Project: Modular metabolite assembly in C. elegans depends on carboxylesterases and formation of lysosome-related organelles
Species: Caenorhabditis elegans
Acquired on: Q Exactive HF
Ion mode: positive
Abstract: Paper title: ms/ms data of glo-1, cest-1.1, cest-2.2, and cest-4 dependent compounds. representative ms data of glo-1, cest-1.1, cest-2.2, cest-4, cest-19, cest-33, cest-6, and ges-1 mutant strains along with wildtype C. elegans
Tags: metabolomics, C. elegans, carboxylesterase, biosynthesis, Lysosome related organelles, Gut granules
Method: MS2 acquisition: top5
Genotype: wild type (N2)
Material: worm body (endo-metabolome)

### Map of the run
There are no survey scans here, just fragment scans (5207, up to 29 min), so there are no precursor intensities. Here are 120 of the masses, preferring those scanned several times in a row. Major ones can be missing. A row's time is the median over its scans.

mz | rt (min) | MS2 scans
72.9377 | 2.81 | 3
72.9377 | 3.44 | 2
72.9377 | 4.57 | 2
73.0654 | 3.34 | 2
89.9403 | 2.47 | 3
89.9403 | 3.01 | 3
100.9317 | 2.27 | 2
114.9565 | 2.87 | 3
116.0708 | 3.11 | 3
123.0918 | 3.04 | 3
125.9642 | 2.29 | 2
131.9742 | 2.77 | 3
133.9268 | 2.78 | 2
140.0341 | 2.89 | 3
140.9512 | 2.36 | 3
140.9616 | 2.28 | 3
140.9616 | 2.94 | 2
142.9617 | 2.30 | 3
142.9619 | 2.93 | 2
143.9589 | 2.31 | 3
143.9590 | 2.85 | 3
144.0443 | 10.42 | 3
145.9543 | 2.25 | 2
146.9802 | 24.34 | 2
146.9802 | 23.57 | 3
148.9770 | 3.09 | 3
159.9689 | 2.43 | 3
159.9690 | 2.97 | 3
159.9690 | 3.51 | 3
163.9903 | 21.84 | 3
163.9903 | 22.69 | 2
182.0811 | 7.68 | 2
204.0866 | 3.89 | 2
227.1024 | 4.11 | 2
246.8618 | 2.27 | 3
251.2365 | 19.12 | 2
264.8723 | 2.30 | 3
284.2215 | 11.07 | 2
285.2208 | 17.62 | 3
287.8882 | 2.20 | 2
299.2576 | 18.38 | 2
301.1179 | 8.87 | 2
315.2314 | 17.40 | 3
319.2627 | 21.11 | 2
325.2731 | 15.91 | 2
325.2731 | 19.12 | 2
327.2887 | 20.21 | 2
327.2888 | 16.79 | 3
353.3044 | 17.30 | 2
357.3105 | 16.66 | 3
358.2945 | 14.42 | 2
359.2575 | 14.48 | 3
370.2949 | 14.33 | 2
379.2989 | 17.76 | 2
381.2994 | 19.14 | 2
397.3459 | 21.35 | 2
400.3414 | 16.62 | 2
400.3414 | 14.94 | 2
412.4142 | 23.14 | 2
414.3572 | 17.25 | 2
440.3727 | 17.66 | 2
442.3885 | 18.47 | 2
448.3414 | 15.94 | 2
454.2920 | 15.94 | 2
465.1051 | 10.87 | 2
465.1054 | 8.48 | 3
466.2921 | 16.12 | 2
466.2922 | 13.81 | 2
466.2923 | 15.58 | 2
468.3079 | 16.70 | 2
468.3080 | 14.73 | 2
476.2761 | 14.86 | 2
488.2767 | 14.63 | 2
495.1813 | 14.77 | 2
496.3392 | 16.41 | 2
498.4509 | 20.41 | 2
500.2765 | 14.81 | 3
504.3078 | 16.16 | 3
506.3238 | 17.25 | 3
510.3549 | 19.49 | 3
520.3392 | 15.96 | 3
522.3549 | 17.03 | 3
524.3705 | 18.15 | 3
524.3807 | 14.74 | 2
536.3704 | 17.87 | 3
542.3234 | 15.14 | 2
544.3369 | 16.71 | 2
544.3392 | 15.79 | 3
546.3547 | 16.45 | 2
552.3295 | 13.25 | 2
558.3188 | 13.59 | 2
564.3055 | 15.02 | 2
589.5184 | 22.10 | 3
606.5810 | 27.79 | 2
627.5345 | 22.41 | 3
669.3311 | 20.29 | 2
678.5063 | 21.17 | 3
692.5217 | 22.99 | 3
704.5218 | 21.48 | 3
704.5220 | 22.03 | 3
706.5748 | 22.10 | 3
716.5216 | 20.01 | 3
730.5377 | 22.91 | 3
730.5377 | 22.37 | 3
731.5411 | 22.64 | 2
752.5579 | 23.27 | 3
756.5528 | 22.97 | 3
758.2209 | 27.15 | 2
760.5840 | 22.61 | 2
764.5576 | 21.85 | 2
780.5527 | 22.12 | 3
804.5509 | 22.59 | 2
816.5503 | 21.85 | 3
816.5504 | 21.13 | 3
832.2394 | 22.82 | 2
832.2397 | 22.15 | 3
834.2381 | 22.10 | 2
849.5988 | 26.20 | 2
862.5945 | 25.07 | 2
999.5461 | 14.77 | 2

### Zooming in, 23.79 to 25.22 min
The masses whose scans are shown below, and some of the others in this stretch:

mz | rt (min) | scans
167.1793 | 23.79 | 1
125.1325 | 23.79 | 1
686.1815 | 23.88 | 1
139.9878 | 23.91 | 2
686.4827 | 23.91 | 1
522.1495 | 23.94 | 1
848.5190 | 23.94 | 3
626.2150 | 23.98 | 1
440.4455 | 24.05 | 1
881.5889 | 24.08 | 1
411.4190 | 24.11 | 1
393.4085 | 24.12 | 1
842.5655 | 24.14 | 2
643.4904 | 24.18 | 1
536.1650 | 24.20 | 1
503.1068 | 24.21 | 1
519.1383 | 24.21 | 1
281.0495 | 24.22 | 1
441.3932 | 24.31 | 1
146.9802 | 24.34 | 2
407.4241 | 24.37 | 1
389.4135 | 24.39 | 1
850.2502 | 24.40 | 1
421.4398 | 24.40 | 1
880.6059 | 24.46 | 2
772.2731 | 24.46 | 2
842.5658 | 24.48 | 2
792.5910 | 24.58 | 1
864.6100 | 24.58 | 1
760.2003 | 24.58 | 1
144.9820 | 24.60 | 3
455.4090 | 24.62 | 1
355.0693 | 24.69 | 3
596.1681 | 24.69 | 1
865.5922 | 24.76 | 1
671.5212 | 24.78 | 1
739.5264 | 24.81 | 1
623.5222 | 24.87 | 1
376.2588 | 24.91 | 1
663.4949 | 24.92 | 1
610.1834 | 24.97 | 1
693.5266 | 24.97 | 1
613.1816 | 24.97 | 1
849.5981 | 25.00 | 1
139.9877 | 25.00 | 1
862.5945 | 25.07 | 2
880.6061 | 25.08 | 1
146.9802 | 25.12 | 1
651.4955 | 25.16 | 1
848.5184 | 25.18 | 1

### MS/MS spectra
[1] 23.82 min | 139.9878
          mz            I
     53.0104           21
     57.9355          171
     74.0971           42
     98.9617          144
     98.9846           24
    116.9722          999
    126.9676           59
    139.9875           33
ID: Reads as nickel adduct ion (NiC4H6N2+). (p = 0.60)

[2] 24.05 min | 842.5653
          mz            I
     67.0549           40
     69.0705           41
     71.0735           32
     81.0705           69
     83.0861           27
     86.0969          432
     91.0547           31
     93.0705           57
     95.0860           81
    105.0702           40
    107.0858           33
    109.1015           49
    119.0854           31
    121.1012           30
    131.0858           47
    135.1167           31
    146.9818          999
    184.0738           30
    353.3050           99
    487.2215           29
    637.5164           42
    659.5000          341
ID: Best ion formula, uncertain: C47H82NNaO8P+.
Peak formulas, by exact mass: 67.0549 C5H7+; 69.0705 C5H9+; 81.0705 C6H9+; 86.0969 C5H12N+; 93.0705 C7H9+; 95.0860 C7H11+; 109.1015 C8H13+; 131.0858 C10H11+; 146.9818 C2H5NaO4P+; 659.5000 C35H73NaO7P+

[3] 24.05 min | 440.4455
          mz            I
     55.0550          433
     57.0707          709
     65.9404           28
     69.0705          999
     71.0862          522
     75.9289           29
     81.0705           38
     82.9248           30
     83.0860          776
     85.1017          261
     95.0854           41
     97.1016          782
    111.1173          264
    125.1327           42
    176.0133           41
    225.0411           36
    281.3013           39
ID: Best ion formula, uncertain: C28H58NO2+. (p = 0.78).
Peak formulas, by exact mass: 55.0550 C4H7+; 57.0707 C4H9+; 69.0705 C5H9+; 71.0862 C5H11+; 83.0860 C6H11+; 85.1017 C6H13+; 95.0854 C7H11+; 97.1016 C7H13+; 111.1173 C8H15+; 125.1327 C9H17+

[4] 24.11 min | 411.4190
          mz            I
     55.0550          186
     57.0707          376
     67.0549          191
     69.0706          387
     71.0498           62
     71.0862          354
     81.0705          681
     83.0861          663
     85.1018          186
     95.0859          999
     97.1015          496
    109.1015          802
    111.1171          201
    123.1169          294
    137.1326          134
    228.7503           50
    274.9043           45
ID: Likely formula C27H54O2 ([M+H]+, ion C27H55O2+). (p = 0.92).
Peak formulas, by exact mass: 55.0550 C4H7+; 57.0707 C4H9+; 67.0549 C5H7+; 69.0706 C5H9+; 71.0498 C4H7O+; 71.0862 C5H11+; 81.0705 C6H9+; 83.0861 C6H11+; 85.1018 C6H13+; 95.0859 C7H11+; 97.1015 C7H13+; 109.1015 C8H13+; 111.1171 C8H15+; 123.1169 C9H15+; 137.1326 C10H17+

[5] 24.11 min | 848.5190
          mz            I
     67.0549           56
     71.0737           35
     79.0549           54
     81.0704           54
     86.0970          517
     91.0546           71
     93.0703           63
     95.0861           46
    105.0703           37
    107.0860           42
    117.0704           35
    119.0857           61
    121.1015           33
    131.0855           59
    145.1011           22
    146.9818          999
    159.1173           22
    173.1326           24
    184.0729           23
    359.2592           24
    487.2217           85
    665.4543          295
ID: Likely formula C48H76NO8P ([M+Na]+, ion C48H76NNaO8P+). (p = 0.94). Likely class: Glycerophospholipids.
Peak formulas, by exact mass: 67.0549 C5H7+; 79.0549 C6H7+; 81.0704 C6H9+; 86.0970 C5H12N+; 91.0546 C7H7+; 93.0703 C7H9+; 95.0861 C7H11+; 107.0860 C8H11+; 119.0857 C9H11+; 131.0855 C10H11+; 146.9818 C2H5NaO4P+

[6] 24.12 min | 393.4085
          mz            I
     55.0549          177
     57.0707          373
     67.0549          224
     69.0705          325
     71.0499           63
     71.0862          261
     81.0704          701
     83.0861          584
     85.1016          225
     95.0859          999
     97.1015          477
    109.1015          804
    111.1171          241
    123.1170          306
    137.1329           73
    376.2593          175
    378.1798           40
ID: Elutes with scan 4, and together they fit one molecule, C27H54O2, as [M+H]+ there and [M+H-H2O]+ here. The ion is then C27H53O+.
Structure candidates for C27H52O [M+H]+, most likely first: CCCCCCCCCCCCCCCCCCCCCCCC=CC(C)=O (in silico) (0.08); C=CCC(=O)CCCCCCCCCCCCCCCCCCCCCCC (in silico) (0.03); none of these (0.89)
Peak formulas, by exact mass: 55.0549 C4H7+; 57.0707 C4H9+; 67.0549 C5H7+; 69.0705 C5H9+; 71.0499 C4H7O+; 71.0862 C5H11+; 81.0704 C6H9+; 83.0861 C6H11+; 85.1016 C6H13+; 95.0859 C7H11+; 97.1015 C7H13+; 109.1015 C8H13+; 111.1171 C8H15+; 123.1170 C9H15+; 137.1329 C10H17+

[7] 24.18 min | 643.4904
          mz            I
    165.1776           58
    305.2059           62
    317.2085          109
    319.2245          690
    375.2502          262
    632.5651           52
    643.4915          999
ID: Best ion formula, uncertain: C38H68NaO6+. (p = 0.71).
Peak formulas, by exact mass: 319.2245 C18H32NaO3+; 643.4915 C38H68NaO6+ precursor

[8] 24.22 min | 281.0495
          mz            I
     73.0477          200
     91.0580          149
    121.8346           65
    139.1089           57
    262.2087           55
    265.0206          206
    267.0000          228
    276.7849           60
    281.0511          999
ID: Reads as siloxane background ion. (p = 0.95)

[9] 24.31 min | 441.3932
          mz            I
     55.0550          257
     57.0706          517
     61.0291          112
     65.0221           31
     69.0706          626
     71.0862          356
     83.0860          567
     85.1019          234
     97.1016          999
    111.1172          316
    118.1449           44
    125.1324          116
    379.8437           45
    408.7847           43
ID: Composition C27H53O4+; not identified further. (p = 0.92).
Peak formulas, by exact mass: 55.0550 C4H7+; 57.0706 C4H9+; 61.0291 C2H5O2+; 69.0706 C5H9+; 71.0862 C5H11+; 83.0860 C6H11+; 85.1019 C6H13+; 97.1016 C7H13+; 111.1172 C8H15+; 125.1324 C9H17+

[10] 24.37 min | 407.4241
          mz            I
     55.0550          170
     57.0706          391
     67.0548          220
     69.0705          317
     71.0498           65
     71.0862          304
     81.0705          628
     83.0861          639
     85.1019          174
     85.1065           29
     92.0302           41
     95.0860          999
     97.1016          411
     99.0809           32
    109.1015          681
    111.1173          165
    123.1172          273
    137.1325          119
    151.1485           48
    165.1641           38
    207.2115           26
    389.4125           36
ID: Composition C28H55O+; not identified further. (p = 0.97).
Structure candidates for C28H54O [M+H]+, most likely first: octacosa-19,22-dien-10-ol, CCCCCC=CCC=CCCCCCCCCC(O)CCCCCCCCC (0.09); octacosa-19,22-dien-11-ol, CCCCCC=CCC=CCCCCCCCC(O)CCCCCCCCCC (0.05); CCCCCCCCC=CCCCCCCCCCCCCCCCCC(C)=O (in silico) (0.03); none of these (0.83)
Peak formulas, by exact mass: 55.0550 C4H7+; 57.0706 C4H9+; 67.0548 C5H7+; 69.0705 C5H9+; 71.0498 C4H7O+; 71.0862 C5H11+; 81.0705 C6H9+; 83.0861 C6H11+; 85.1019 C6H13+; 95.0860 C7H11+; 97.1016 C7H13+; 109.1015 C8H13+; 111.1173 C8H15+; 123.1172 C9H15+; 137.1325 C10H17+; 151.1485 C11H19+

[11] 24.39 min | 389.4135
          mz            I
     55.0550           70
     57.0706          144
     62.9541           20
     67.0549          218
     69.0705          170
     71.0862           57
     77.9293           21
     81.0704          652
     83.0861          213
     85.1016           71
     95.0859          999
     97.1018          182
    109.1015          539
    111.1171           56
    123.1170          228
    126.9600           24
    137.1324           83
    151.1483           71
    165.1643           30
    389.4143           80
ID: Best ion formula, uncertain: C28H53+. (p = 0.65).
Peak formulas, by exact mass: 55.0550 C4H7+; 57.0706 C4H9+; 67.0549 C5H7+; 69.0705 C5H9+; 71.0862 C5H11+; 81.0704 C6H9+; 83.0861 C6H11+; 85.1016 C6H13+; 95.0859 C7H11+; 97.1018 C7H13+; 109.1015 C8H13+; 111.1171 C8H15+; 123.1170 C9H15+; 137.1324 C10H17+; 151.1483 C11H19+; 389.4143 C28H53+ precursor

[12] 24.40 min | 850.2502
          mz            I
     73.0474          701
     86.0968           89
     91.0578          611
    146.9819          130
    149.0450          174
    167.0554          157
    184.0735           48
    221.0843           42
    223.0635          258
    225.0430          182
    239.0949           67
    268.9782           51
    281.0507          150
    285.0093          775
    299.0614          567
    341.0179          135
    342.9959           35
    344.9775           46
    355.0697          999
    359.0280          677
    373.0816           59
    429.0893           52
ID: Small ions: 149.0450 C5H9O5+, 86.0968 C5H12N+. No confident formula. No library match.

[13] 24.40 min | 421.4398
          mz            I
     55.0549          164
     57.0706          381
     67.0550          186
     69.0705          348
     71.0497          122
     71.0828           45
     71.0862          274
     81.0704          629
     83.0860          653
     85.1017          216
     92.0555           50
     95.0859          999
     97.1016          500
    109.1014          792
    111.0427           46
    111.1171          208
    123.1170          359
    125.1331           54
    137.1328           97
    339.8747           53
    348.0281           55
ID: C29H57O+ fits the precursor's mass; [M+H]+ of C29H56O. Structure not assigned.
Peak formulas, by exact mass: 55.0549 C4H7+; 57.0706 C4H9+; 67.0550 C5H7+; 69.0705 C5H9+; 71.0497 C4H7O+; 71.0862 C5H11+; 81.0704 C6H9+; 83.0860 C6H11+; 85.1017 C6H13+; 95.0859 C7H11+; 97.1016 C7H13+; 109.1014 C8H13+; 111.1171 C8H15+; 123.1170 C9H15+; 125.1331 C9H17+; 137.1328 C10H17+

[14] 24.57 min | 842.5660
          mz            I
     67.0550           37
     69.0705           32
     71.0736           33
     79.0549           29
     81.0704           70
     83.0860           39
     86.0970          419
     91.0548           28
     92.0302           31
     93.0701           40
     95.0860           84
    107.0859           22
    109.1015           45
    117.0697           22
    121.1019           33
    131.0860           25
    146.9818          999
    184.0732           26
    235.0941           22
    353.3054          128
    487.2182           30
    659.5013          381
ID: Best ion formula, uncertain: C47H82NNaO8P+.
Peak formulas, by exact mass: 81.0704 C6H9+; 86.0970 C5H12N+; 93.0701 C7H9+; 95.0860 C7H11+; 109.1015 C8H13+; 146.9818 C2H5NaO4P+; 353.3054 C22H41O3+

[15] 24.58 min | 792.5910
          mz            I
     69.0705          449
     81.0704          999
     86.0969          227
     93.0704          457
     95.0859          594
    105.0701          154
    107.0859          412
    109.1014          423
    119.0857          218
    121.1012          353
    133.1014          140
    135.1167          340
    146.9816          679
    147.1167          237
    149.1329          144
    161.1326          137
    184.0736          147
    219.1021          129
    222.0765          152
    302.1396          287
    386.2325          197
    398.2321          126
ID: Small ions: 161.1326 C12H17+, 149.1329 C11H17+, 135.1167 C10H15+, 133.1014 C10H13+, 121.1012 C9H13+, 119.0857 C9H11+, 109.1014 C8H13+, 107.0859 C8H11+, 105.0701 C8H9+, 95.0859 C7H11+, 93.0704 C7H9+, 86.0969 C5H12N+, 81.0704 C6H9+, 69.0705 C5H9+. No confident formula. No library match.

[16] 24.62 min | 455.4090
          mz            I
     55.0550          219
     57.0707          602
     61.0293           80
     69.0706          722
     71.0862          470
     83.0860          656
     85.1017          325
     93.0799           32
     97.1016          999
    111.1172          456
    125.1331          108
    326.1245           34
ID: Composition C28H55O4+; not identified further. (p = 0.99).
Peak formulas, by exact mass: 55.0550 C4H7+; 57.0707 C4H9+; 61.0293 C2H5O2+; 69.0706 C5H9+; 71.0862 C5H11+; 83.0860 C6H11+; 85.1017 C6H13+; 97.1016 C7H13+; 111.1172 C8H15+; 125.1331 C9H17+

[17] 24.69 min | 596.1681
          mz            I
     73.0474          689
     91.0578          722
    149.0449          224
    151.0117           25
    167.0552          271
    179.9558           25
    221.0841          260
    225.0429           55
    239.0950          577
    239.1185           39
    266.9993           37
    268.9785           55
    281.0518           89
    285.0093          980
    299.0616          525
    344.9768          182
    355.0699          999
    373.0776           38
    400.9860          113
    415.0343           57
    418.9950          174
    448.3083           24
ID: Reads as siloxane background ion. (p = 0.95)

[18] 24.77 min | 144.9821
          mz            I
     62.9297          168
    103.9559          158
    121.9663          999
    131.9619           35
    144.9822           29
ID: Reads as inorganic or metal-containing ion. (p = 0.80)

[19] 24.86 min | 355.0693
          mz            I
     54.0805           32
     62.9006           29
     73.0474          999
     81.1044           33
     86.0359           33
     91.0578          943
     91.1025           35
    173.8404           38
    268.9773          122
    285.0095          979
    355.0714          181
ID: Reads as siloxane background ion. (p = 0.94)

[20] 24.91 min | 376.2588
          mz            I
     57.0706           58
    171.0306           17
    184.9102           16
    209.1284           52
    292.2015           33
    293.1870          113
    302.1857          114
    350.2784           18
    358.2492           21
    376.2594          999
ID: Composition C21H34N3O3+; not identified further. (p = 0.93).
Peak formulas, by exact mass: 57.0706 C4H9+; 209.1284 C11H17N2O2+; 293.1870 C16H25N2O3+ (loss of C5H9N); 358.2492 C21H32N3O2+ (loss of H2O); 376.2594 C21H34N3O3+ precursor

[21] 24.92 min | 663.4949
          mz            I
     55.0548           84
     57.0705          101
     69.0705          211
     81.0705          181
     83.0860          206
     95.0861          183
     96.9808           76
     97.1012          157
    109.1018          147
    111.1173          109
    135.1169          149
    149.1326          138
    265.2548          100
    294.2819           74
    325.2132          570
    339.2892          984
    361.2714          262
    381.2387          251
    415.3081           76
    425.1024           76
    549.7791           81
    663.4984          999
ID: Best ion formula, uncertain: C36H72O8P+.

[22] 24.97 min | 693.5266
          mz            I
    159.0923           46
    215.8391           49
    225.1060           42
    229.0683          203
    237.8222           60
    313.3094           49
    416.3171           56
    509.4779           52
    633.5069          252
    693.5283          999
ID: Losses from the precursor: C2H4O2 to 633.5069. Small ions: 159.0923 C10H11N2+. No confident formula. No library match.

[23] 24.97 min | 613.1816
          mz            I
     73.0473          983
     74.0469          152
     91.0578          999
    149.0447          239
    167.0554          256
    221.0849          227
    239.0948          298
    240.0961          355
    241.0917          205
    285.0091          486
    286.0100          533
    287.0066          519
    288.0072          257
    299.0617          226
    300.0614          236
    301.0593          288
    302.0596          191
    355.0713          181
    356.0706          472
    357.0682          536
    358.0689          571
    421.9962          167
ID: No confident formula. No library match.

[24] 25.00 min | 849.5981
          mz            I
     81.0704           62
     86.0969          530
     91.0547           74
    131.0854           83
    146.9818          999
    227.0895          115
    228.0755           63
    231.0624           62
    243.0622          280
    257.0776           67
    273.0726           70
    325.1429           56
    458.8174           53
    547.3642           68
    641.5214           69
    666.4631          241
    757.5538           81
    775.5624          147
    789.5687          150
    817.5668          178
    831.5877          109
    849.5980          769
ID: Small ions: 91.0547 C7H7+, 86.0969 C5H12N+, 81.0704 C6H9+. No confident formula. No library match.

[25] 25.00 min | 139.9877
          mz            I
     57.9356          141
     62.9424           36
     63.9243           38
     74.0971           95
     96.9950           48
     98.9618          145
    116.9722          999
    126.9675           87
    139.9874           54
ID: Reads as inorganic or metal-containing ion. A better scan would help confirm this. (p = 0.78)

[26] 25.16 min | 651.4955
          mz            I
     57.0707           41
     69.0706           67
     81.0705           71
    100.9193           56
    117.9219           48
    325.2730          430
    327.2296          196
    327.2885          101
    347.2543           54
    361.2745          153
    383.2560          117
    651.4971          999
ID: Best ion formula, uncertain: C40H68NaO5+.
Peak formulas, by exact mass: 57.0707 C4H9+; 69.0706 C5H9+; 81.0705 C6H9+; 325.2730 C18H38NaO3+; 327.2296 C20H32NaO2+; 361.2745 C23H37O3+; 383.2560 C23H36NaO3+; 651.4971 C40H68NaO5+ precursor

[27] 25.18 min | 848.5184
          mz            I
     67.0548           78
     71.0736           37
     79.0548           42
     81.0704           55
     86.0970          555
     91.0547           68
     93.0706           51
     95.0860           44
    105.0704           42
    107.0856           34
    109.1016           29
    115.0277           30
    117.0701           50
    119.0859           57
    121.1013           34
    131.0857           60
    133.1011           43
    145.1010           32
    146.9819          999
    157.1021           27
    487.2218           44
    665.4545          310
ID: Likely formula C48H76NO8P ([M+Na]+, ion C48H76NNaO8P+). (p = 0.93). Likely class: Glycerophospholipids.
Peak formulas, by exact mass: 67.0548 C5H7+; 79.0548 C6H7+; 81.0704 C6H9+; 86.0970 C5H12N+; 91.0547 C7H7+; 93.0706 C7H9+; 95.0860 C7H11+; 105.0704 C8H9+; 117.0701 C9H9+; 119.0859 C9H11+; 131.0857 C10H11+; 133.1011 C10H13+; 146.9819 C2H5NaO4P+

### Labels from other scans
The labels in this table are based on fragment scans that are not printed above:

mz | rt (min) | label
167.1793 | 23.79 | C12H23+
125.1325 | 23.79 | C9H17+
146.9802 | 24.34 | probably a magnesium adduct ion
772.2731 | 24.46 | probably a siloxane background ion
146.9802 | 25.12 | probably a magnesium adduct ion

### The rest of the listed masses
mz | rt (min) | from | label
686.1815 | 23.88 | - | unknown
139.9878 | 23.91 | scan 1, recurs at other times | probably a nickel adduct ion (perhaps background, or a peak's tail)
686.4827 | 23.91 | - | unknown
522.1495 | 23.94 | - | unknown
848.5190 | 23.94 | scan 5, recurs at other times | probably C48H76NO8P [M+Na]+ (perhaps background, or a peak's tail)
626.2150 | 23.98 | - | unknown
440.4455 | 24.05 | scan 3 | tentatively C28H58NO2+
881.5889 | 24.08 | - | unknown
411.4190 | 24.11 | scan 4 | probably C27H54O2 [M+H]+
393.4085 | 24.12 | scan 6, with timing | probably [M+H-H2O]+ of the molecule that gives 411.4190 (C27H54O2)
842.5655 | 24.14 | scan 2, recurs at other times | tentatively C47H82NNaO8P+ (perhaps background, or a peak's tail)
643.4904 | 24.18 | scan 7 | tentatively C38H68NaO6+
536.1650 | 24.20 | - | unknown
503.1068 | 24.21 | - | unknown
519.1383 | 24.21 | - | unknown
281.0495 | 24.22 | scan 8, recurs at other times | probably a siloxane background ion (perhaps background, or a peak's tail)
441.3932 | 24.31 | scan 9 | C27H53O4+
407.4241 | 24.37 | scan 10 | C28H55O+
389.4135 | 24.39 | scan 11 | tentatively C28H53+
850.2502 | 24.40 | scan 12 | unknown
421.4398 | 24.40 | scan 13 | probably C29H56O [M+H]+
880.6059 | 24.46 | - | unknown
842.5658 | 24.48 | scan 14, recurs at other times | tentatively C47H82NNaO8P+ (perhaps background, or a peak's tail)
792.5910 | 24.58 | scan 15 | unknown
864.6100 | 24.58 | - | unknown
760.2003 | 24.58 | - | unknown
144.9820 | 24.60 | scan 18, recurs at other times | probably an inorganic or metal-containing ion (perhaps background, or a peak's tail)
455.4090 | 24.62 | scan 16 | C28H55O4+
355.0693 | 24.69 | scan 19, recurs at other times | probably a siloxane background ion (perhaps background, or a peak's tail)
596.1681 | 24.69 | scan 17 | probably a siloxane background ion
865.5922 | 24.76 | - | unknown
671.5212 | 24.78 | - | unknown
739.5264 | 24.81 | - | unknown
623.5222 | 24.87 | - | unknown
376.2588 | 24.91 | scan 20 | C21H34N3O3+
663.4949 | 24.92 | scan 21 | tentatively C36H72O8P+
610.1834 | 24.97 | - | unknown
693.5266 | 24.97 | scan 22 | unknown
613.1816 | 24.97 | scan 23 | unknown
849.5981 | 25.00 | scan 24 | unknown
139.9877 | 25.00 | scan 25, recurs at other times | probably an inorganic or metal-containing ion (perhaps background, or a peak's tail)
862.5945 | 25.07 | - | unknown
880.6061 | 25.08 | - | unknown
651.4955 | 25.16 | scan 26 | tentatively C40H68NaO5+
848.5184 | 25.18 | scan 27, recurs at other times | probably C48H76NO8P [M+Na]+ (perhaps background, or a peak's tail)

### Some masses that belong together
- At 24.11 min, 2 masses probably come from one molecule, C27H54O2: 411.4190 [M+H]+ and 393.4085 [M+H-H2O]+.